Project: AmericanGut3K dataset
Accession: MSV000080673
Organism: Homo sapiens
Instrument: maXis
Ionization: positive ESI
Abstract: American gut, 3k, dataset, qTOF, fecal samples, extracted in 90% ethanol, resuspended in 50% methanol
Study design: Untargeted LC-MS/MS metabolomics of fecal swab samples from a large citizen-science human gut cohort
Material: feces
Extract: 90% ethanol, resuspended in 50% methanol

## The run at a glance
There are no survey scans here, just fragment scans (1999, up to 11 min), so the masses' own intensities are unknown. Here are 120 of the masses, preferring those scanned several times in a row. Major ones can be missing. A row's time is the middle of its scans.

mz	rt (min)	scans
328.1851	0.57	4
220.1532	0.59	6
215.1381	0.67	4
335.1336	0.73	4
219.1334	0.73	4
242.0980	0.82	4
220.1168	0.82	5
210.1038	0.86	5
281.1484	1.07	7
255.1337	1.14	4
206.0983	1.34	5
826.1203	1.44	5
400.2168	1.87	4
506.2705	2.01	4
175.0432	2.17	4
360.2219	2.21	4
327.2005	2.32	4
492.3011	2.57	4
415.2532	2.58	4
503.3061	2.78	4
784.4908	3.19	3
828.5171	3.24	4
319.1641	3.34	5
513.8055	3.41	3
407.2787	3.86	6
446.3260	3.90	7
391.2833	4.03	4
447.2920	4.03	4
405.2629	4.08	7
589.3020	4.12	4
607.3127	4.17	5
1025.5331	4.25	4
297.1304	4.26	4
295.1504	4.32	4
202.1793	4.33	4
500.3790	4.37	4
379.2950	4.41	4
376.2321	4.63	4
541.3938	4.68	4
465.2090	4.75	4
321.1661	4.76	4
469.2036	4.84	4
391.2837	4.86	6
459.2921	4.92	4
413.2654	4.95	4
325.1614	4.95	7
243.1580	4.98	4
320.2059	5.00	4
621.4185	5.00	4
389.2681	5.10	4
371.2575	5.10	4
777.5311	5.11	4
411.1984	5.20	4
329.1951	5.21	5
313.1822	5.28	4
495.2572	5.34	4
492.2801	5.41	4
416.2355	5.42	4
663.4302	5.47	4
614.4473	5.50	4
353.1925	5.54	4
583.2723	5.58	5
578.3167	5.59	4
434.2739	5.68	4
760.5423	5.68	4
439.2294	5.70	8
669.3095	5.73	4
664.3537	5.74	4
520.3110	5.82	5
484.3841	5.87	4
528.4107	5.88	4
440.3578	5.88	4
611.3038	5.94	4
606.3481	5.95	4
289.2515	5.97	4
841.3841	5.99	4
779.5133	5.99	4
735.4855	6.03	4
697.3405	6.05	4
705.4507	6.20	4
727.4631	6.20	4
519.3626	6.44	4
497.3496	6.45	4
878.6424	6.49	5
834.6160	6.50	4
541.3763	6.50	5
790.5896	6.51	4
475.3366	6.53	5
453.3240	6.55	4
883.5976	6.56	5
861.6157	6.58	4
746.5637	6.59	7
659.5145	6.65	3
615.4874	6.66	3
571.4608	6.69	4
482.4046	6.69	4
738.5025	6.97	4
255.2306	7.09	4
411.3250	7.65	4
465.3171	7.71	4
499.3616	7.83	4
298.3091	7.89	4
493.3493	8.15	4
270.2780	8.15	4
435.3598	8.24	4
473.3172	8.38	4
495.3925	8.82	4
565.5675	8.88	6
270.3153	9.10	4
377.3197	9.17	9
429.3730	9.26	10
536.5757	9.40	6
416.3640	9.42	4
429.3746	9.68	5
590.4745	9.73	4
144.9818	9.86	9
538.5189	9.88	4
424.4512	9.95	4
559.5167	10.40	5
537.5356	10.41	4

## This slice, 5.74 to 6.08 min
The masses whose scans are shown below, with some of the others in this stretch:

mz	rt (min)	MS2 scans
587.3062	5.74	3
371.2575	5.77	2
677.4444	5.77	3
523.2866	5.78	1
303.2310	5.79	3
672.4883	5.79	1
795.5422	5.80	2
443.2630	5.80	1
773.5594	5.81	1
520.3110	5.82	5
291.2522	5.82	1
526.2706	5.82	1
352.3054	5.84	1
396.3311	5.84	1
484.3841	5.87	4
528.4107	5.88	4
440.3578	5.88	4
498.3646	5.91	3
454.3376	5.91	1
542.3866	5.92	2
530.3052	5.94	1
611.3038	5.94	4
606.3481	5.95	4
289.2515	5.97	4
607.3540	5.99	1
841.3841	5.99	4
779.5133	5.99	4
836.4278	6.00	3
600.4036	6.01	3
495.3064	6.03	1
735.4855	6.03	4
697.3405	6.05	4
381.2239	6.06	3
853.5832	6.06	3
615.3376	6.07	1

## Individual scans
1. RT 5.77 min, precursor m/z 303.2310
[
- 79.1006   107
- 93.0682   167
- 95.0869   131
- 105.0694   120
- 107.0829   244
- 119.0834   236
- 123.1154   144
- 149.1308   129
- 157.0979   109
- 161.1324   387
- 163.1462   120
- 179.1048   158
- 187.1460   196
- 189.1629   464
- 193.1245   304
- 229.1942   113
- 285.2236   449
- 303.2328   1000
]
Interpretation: Fragments with one fitting formula: 163.1462 C12H19+, 161.1324 C12H17+, 149.1308 C11H17+, 123.1154 C9H15+, 105.0694 C8H9+. No confident formula. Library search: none.

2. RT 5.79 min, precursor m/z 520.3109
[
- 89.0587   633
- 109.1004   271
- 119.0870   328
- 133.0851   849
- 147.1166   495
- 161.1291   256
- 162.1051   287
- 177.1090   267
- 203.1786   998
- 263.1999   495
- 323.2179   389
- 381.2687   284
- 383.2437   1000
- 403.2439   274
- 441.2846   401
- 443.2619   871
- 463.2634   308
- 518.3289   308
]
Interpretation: Ion formula probably C25H46NO10+. This scan alone may not settle the call.
Peaks:
89.0587: C4H9O2+
109.1004: C8H13+
133.0851: C6H13O3+
147.1166: C11H15+
203.1786: C15H23+
263.1999: C17H27O2+
323.2179: C19H31O4+
383.2437: C24H33NO3+•
403.2439: C24H35O5+
443.2619: C23H39O8+ (C2H7NO2 lost)

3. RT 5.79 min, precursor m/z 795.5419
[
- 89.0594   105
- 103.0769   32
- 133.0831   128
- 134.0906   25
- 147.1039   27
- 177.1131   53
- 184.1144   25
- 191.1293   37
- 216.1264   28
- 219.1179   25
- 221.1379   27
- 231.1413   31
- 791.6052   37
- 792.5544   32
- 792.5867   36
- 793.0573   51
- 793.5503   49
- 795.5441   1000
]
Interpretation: Ion formula probably C39H80NaO14+. This ion alone may not settle the call.

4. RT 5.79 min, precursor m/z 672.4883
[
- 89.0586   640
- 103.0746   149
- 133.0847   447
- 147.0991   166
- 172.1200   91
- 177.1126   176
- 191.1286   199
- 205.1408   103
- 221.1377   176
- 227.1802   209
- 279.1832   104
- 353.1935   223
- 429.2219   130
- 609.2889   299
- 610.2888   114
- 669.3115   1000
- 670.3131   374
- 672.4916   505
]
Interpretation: Fragments with one fitting formula: 89.0586 C4H9O2+. Possible markers: 89.0586 (polyethylene glycol unit). No confident formula. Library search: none.

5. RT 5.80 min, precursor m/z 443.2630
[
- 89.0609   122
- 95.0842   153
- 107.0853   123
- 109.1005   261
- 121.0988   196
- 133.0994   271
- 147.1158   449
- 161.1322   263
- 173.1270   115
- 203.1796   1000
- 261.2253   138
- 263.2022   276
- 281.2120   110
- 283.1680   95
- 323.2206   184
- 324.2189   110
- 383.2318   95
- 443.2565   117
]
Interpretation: The ion is C23H39O8+. This scan alone may not settle the call.

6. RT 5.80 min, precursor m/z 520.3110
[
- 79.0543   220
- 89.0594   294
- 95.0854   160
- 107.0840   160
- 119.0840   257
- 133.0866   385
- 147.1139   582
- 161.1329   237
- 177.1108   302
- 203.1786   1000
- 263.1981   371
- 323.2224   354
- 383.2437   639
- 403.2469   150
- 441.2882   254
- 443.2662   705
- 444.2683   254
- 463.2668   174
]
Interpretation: Ion formula probably C25H46NO10+. This scan alone may not settle the call.
Peaks:
79.0543: C6H7+
89.0594: C4H9O2+
95.0854: C7H11+
107.0840: C8H11+
119.0840: C9H11+
203.1786: C15H23+
263.1981: C17H27O2+
323.2224: C22H29NO+•
383.2437: C24H33NO3+•
403.2469: C24H35O5+

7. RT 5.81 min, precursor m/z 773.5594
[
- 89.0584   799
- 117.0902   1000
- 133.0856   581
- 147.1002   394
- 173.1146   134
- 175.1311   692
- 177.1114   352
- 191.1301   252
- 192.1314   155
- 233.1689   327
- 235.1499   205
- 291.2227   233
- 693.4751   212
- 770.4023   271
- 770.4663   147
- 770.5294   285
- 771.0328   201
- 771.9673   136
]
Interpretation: Tentatively CC(O)COC(C)COC(C)COC(C)COC(C)COC(C)COC(C)COC(C)COC(C)COC(C)COC(C)COC(C)COC(C)CO (C39H80O14, [M+H]+). This scan alone may not settle the call.
Peaks:
89.0584: C4H9O2+
117.0902: C6H13O2+
133.0856: C6H13O3+
147.1002: C7H15O3+
175.1311: C9H19O3+
693.4751: C36H69O12+
Chance of each structure for C39H80O14 [M+H]+:
66% CC(O)COC(C)COC(C)COC(C)COC(C)COC(C)COC(C)COC(C)COC(C)COC(C)COC(C)COC(C)COC(C)CO
34% not listed

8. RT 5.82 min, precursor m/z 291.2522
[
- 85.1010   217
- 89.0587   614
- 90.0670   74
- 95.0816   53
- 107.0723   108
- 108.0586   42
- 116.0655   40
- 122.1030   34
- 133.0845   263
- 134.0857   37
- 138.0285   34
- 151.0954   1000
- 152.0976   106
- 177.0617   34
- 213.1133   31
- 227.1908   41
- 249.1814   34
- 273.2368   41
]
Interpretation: Ion C16H35O4+, likely [M+H]+ of C16H34O4; structure open. This scan alone may not settle the call.
Peaks:
85.1010: C6H13+
151.0954: C6H15O4+
Chance of each structure for C16H34O4 [M+H]+:
24% 2-[2-(2-decoxyethoxy)ethoxy]ethanol, CCCCCCCCCCOCCOCCOCCO
76% not listed

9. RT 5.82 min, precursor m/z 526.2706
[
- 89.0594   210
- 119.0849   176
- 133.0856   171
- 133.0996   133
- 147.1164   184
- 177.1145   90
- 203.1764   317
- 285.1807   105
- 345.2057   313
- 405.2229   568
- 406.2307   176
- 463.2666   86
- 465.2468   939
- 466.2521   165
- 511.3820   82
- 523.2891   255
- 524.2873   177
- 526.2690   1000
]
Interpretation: Fragments with one fitting formula: 147.1164 C11H15+, 133.0996 C10H13+, 133.0856 C6H13O3+, 119.0849 C9H11+, 89.0594 C4H9O2+. Possible markers: 133.0856 (polyethylene glycol unit), 89.0594 (polyethylene glycol unit). No confident formula. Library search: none.

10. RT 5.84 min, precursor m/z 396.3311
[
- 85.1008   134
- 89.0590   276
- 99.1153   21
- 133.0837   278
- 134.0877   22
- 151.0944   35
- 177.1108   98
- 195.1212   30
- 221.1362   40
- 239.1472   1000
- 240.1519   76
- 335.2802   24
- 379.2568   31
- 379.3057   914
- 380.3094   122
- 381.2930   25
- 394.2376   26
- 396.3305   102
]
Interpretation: Ion C20H46NO6+, likely [M+NH4]+ of C20H42O6; structure open. Class: Organooxygen compounds. This scan alone may not settle the call.
Peaks:
85.1008: C6H13+
89.0590: C4H9O2+
239.1472: C10H23O6+
396.3305: precursor
Chance of each structure for C20H42O6 [M+NH4]+:
36% 2-[2-[2-[2-(2-decoxyethoxy)ethoxy]ethoxy]ethoxy]ethanol, CCCCCCCCCCOCCOCCOCCOCCOCCO
6% CCCCCCC(C)CCOCCOCCOCCOCCOCCO
5% CCC(C)CCCCCCOCCOCCOCCOCCOCCO
4% CC(C)CCCC(C)CCOCCOCCOCCOCCOCCO
49% not listed

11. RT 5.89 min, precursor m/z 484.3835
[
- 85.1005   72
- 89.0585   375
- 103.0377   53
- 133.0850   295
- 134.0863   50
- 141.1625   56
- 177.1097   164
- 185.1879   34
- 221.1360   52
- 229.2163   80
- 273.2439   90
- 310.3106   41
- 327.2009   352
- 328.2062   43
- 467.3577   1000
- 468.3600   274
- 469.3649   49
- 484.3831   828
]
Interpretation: Ion formula probably C24H54NO8+. This scan alone may not settle the call.

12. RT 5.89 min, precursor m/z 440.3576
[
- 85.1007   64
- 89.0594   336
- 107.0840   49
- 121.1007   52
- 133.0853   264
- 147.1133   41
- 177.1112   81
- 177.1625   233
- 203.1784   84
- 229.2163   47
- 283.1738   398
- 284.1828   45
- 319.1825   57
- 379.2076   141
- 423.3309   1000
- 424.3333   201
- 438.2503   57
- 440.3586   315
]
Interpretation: [M+NH4]+ of C22H46O7; a weak lead is CCCCCCCCCCOCCOCCOCCOCCOCCOCCO or something close to it. Class: Organooxygen compounds.
Peaks:
85.1007: C6H13+
89.0594: C4H9O2+
107.0840: C8H11+
121.1007: C9H13+
133.0853: C6H13O3+
177.1625: C13H21+
203.1784: C15H23+
283.1738: C12H27O7+
423.3309: C22H47O7+ (NH3 lost)
440.3586: precursor

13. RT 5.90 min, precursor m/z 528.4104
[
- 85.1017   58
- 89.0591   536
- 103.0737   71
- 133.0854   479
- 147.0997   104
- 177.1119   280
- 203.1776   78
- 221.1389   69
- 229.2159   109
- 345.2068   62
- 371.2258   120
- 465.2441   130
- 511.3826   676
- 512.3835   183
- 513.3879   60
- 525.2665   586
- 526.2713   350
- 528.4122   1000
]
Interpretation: Losses from the precursor: NH3 to 511.3826. Fragments with one fitting formula: 133.0854 C6H13O3+, 89.0591 C4H9O2+. Possible markers: 133.0854 (polyethylene glycol unit), 89.0591 (polyethylene glycol unit). No confident formula. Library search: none.

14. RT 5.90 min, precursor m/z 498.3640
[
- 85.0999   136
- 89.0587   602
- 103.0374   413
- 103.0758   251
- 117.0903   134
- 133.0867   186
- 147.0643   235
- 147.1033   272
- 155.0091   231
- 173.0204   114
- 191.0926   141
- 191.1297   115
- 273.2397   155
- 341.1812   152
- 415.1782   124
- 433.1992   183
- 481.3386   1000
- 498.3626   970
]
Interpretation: The ion is C24H52NO9+. Class: Carboxylic acids and derivatives. This scan alone may not settle the call.
Peaks:
85.0999: C6H13+
89.0587: C4H9O2+
103.0374: C4H7O3+
117.0903: C6H13O2+
147.0643: C6H11O4+
191.0926: C11H13NO2+•
191.1297: C12H17NO+•
273.2397: C16H33O3+
498.3626: precursor

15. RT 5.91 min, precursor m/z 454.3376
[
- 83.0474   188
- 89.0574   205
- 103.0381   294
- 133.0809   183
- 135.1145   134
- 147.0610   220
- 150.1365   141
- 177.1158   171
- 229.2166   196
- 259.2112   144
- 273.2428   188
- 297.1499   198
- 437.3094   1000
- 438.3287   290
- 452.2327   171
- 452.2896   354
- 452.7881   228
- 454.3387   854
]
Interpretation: Losses from the precursor: NH3 to 437.3094. Fragments with one fitting formula: 103.0381 C4H7O3+. No confident formula. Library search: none.

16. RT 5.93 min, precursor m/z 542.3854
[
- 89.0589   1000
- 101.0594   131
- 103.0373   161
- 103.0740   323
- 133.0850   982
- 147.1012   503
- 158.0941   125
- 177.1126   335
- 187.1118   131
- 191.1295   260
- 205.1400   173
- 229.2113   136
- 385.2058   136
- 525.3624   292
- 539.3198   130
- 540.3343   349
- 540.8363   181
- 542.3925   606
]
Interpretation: Fragments with one fitting formula: 147.1012 C7H15O3+, 103.0373 C4H7O3+, 101.0594 C5H9O2+, 89.0589 C4H9O2+. Possible markers: 89.0589 (polyethylene glycol unit). No confident formula. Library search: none.

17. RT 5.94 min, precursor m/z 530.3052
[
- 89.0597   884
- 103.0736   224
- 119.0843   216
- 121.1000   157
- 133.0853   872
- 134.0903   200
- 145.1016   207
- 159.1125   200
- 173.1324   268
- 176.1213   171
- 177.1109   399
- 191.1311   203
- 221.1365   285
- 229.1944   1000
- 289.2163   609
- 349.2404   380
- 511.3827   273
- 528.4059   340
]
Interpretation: Fragments with one fitting formula: 173.1324 C13H17+, 133.0853 C6H13O3+, 121.1000 C9H13+, 119.0843 C9H11+, 89.0597 C4H9O2+. Possible markers: 133.0853 (polyethylene glycol unit), 89.0597 (polyethylene glycol unit). No confident formula. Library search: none.

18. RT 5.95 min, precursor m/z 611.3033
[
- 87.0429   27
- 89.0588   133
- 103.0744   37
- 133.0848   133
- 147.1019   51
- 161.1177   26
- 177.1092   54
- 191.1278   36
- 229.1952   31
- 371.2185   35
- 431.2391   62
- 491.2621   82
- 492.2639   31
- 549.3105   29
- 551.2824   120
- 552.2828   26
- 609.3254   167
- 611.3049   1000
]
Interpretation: Losses from the precursor: C6H12O6 to 431.2391. Fragments with one fitting formula: 89.0588 C4H9O2+, 87.0429 C4H7O2+. Possible markers: 89.0588 (polyethylene glycol unit). No confident formula. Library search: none.

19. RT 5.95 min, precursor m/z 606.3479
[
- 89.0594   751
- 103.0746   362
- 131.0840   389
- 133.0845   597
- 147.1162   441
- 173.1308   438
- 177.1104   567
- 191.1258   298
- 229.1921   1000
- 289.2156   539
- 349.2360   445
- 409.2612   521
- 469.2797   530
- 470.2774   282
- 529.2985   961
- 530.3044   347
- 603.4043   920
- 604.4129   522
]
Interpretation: Ion formula probably C29H52NO12+. This scan alone may not settle the call.
Peaks:
89.0594: C4H9O2+
103.0746: C5H11O2+
131.0840: C10H11+
133.0845: C6H13O3+
147.1162: C11H15+
173.1308: C13H17+
191.1258: C9H19O4+
229.1921: C17H25+
289.2156: C19H29O2+
349.2360: C21H33O4+
469.2797: C28H39NO5+•
529.2985: C27H45O10+ (C2H7NO2 lost)

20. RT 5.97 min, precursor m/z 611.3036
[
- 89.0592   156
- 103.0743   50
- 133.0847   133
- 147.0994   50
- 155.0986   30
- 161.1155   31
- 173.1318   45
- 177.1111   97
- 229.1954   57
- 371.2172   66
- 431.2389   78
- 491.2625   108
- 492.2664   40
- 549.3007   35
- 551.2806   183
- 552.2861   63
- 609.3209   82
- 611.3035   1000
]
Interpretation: Ion formula probably C29H48NaO12+.
Peaks:
89.0592: C4H9O2+
103.0743: C5H11O2+
133.0847: C6H13O3+
161.1155: C8H17O3+
173.1318: C13H17+
371.2172: C21H32NaO4+
431.2389: C23H36NaO6+
491.2625: C27H39O8+
549.3007: C28H46NaO9+ (CH2O3 lost)
611.3035: precursor

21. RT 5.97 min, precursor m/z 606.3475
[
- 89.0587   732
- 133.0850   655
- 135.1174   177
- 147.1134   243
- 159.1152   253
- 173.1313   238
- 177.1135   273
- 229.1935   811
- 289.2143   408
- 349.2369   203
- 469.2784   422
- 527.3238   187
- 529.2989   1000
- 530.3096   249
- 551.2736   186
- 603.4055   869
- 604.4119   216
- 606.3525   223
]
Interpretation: Ion formula probably C29H52NO12+. This scan alone may not settle the call.
Peaks:
89.0587: C4H9O2+
133.0850: C6H13O3+
159.1152: C12H15+
173.1313: C13H17+
229.1935: C17H25+
289.2143: C19H29O2+
349.2369: C21H33O4+
469.2784: C25H41O8+
529.2989: C27H45O10+ (C2H7NO2 lost)

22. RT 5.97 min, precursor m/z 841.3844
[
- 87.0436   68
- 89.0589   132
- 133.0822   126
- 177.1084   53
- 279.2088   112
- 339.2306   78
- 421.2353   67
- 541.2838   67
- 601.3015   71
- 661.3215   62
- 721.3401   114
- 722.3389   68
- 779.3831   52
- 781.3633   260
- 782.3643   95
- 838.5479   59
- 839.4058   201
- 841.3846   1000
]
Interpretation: Ion formula probably C41H54N8NaO10+. This scan alone may not settle the call.
Peaks:
87.0436: C4H7O2+
279.2088: C21H27+
779.3831: C40H52N8NaO7+ (CH2O3 lost)
841.3846: precursor

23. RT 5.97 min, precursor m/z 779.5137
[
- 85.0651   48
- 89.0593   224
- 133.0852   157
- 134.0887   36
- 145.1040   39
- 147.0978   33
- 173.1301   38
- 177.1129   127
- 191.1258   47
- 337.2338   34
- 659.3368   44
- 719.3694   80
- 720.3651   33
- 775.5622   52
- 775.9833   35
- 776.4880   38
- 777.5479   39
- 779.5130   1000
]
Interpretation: Ion formula probably C40H75O14+.

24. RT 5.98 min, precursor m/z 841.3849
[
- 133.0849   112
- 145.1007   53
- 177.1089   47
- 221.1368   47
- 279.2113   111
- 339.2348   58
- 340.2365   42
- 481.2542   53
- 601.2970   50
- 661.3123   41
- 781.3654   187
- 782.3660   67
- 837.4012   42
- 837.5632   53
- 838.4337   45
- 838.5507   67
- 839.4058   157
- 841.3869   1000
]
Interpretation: Fragments with one fitting formula: 145.1007 C11H13+. No confident formula. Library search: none.

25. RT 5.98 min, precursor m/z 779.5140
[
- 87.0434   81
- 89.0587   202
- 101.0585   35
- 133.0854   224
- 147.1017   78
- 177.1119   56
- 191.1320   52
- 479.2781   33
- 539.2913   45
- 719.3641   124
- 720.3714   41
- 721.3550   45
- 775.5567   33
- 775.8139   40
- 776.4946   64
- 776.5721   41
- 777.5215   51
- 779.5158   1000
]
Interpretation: Fragments with one fitting formula: 133.0854 C6H13O3+, 89.0587 C4H9O2+, 87.0434 C4H7O2+. Possible markers: 133.0854 (polyethylene glycol unit), 89.0587 (polyethylene glycol unit). No confident formula. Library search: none.

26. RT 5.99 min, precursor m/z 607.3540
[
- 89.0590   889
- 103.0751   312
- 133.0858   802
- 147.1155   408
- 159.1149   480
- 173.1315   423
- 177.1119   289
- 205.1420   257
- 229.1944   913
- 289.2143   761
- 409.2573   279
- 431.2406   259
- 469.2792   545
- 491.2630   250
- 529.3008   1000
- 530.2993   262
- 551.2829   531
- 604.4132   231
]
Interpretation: Fragments with one fitting formula: 173.1315 C13H17+, 147.1155 C11H15+, 133.0858 C6H13O3+, 103.0751 C5H11O2+, 89.0590 C4H9O2+. Possible markers: 133.0858 (polyethylene glycol unit), 89.0590 (polyethylene glycol unit). No confident formula. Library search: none.

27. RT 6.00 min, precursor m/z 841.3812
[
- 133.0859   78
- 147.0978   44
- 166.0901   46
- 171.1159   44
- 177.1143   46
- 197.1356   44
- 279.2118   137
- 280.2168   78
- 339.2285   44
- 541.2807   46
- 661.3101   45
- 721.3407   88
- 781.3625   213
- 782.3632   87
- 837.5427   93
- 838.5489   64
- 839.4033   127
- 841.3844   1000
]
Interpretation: Ion formula probably C41H54N8NaO10+. This scan alone may not settle the call.
Peaks:
171.1159: C13H15+
280.2168: C21H28+•
841.3844: precursor

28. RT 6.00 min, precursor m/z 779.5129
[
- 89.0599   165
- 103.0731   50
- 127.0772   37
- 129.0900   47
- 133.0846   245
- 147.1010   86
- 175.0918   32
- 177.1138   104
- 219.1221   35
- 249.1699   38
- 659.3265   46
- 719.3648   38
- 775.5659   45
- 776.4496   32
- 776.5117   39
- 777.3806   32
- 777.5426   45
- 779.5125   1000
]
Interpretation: Fragments with one fitting formula: 147.1010 C7H15O3+, 89.0599 C4H9O2+. Possible markers: 89.0599 (polyethylene glycol unit). No confident formula. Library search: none.

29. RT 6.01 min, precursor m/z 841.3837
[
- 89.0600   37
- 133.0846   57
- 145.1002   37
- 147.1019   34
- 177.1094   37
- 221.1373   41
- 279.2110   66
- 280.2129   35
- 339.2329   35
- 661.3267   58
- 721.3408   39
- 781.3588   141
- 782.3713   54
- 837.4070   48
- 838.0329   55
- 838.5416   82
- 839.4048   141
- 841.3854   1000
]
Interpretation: Ion formula probably C41H54N8NaO10+. This scan alone may not settle the call.
Peaks:
145.1002: C11H13+
279.2110: C10H27N6O3+
781.3588: C39H50N8NaO8+ (C2H4O2 lost)
841.3854: precursor

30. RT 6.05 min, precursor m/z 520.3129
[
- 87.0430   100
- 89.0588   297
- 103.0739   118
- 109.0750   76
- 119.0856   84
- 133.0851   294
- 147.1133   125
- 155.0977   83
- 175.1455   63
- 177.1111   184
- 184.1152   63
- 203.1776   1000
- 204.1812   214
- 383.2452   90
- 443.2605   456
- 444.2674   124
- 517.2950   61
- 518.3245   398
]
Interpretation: The ion is C25H46NO10+. This scan alone may not settle the call.
Peaks:
87.0430: C4H7O2+
89.0588: C4H9O2+
103.0739: C5H11O2+
119.0856: C9H11+
133.0851: C6H13O3+
203.1776: C15H23+
443.2605: C23H39O8+ (C2H7NO2 lost)
444.2674: C23H40O8+•

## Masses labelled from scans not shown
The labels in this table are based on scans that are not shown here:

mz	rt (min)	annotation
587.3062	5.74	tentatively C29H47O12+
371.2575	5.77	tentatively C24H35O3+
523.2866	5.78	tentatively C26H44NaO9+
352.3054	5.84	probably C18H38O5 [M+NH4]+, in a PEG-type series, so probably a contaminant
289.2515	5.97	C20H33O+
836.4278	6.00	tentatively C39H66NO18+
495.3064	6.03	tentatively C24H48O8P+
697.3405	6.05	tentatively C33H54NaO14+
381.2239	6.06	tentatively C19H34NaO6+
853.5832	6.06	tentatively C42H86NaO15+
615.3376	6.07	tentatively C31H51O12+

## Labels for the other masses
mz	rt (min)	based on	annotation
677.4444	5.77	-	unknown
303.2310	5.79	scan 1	unknown
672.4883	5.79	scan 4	unknown
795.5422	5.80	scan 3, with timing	probably [M+Na]+ of the molecule that gives 773.5594 (C39H80O14), usually a lab contaminant
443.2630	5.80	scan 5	probably C23H39O8+
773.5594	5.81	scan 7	tentatively CC(O)COC(C)COC(C)COC(C)COC(C)COC(C)COC(C)COC(C)COC(C)COC(C)COC(C)COC(C)COC(C)CO, C39H80O14 [M+H]+, usually a lab contaminant
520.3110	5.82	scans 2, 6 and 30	tentatively C25H46NO10+
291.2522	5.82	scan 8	probably C16H34O4 [M+H]+
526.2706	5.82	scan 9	unknown
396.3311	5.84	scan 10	probably C20H42O6 [M+NH4]+, in a PEG-type series, so probably a contaminant
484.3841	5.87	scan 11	tentatively C24H54NO8+, in a PEG-type series, so probably a contaminant
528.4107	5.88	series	likely an ethoxylated polymer, in a series with steps of C2H4O
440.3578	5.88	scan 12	tentatively CCCCCCCCCCOCCOCCOCCOCCOCCOCCO or an isomer, C22H46O7 [M+NH4]+, usually a lab contaminant
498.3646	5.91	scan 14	probably C24H52NO9+
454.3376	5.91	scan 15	unknown
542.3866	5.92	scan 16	unknown
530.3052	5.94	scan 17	unknown
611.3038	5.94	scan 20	tentatively C29H48NaO12+
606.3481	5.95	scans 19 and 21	tentatively C29H52NO12+
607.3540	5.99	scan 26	unknown
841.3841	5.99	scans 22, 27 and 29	tentatively C41H54N8NaO10+
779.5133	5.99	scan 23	tentatively C40H75O14+
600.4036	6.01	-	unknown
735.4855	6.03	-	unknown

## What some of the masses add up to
- At 5.81 min, 2 masses probably come from one molecule, tentatively CC(O)COC(C)COC(C)COC(C)COC(C)COC(C)COC(C)COC(C)COC(C)COC(C)COC(C)COC(C)COC(C)CO (C39H80O14), usually a lab contaminant: 773.5594 [M+H]+ and 795.5422 [M+Na]+.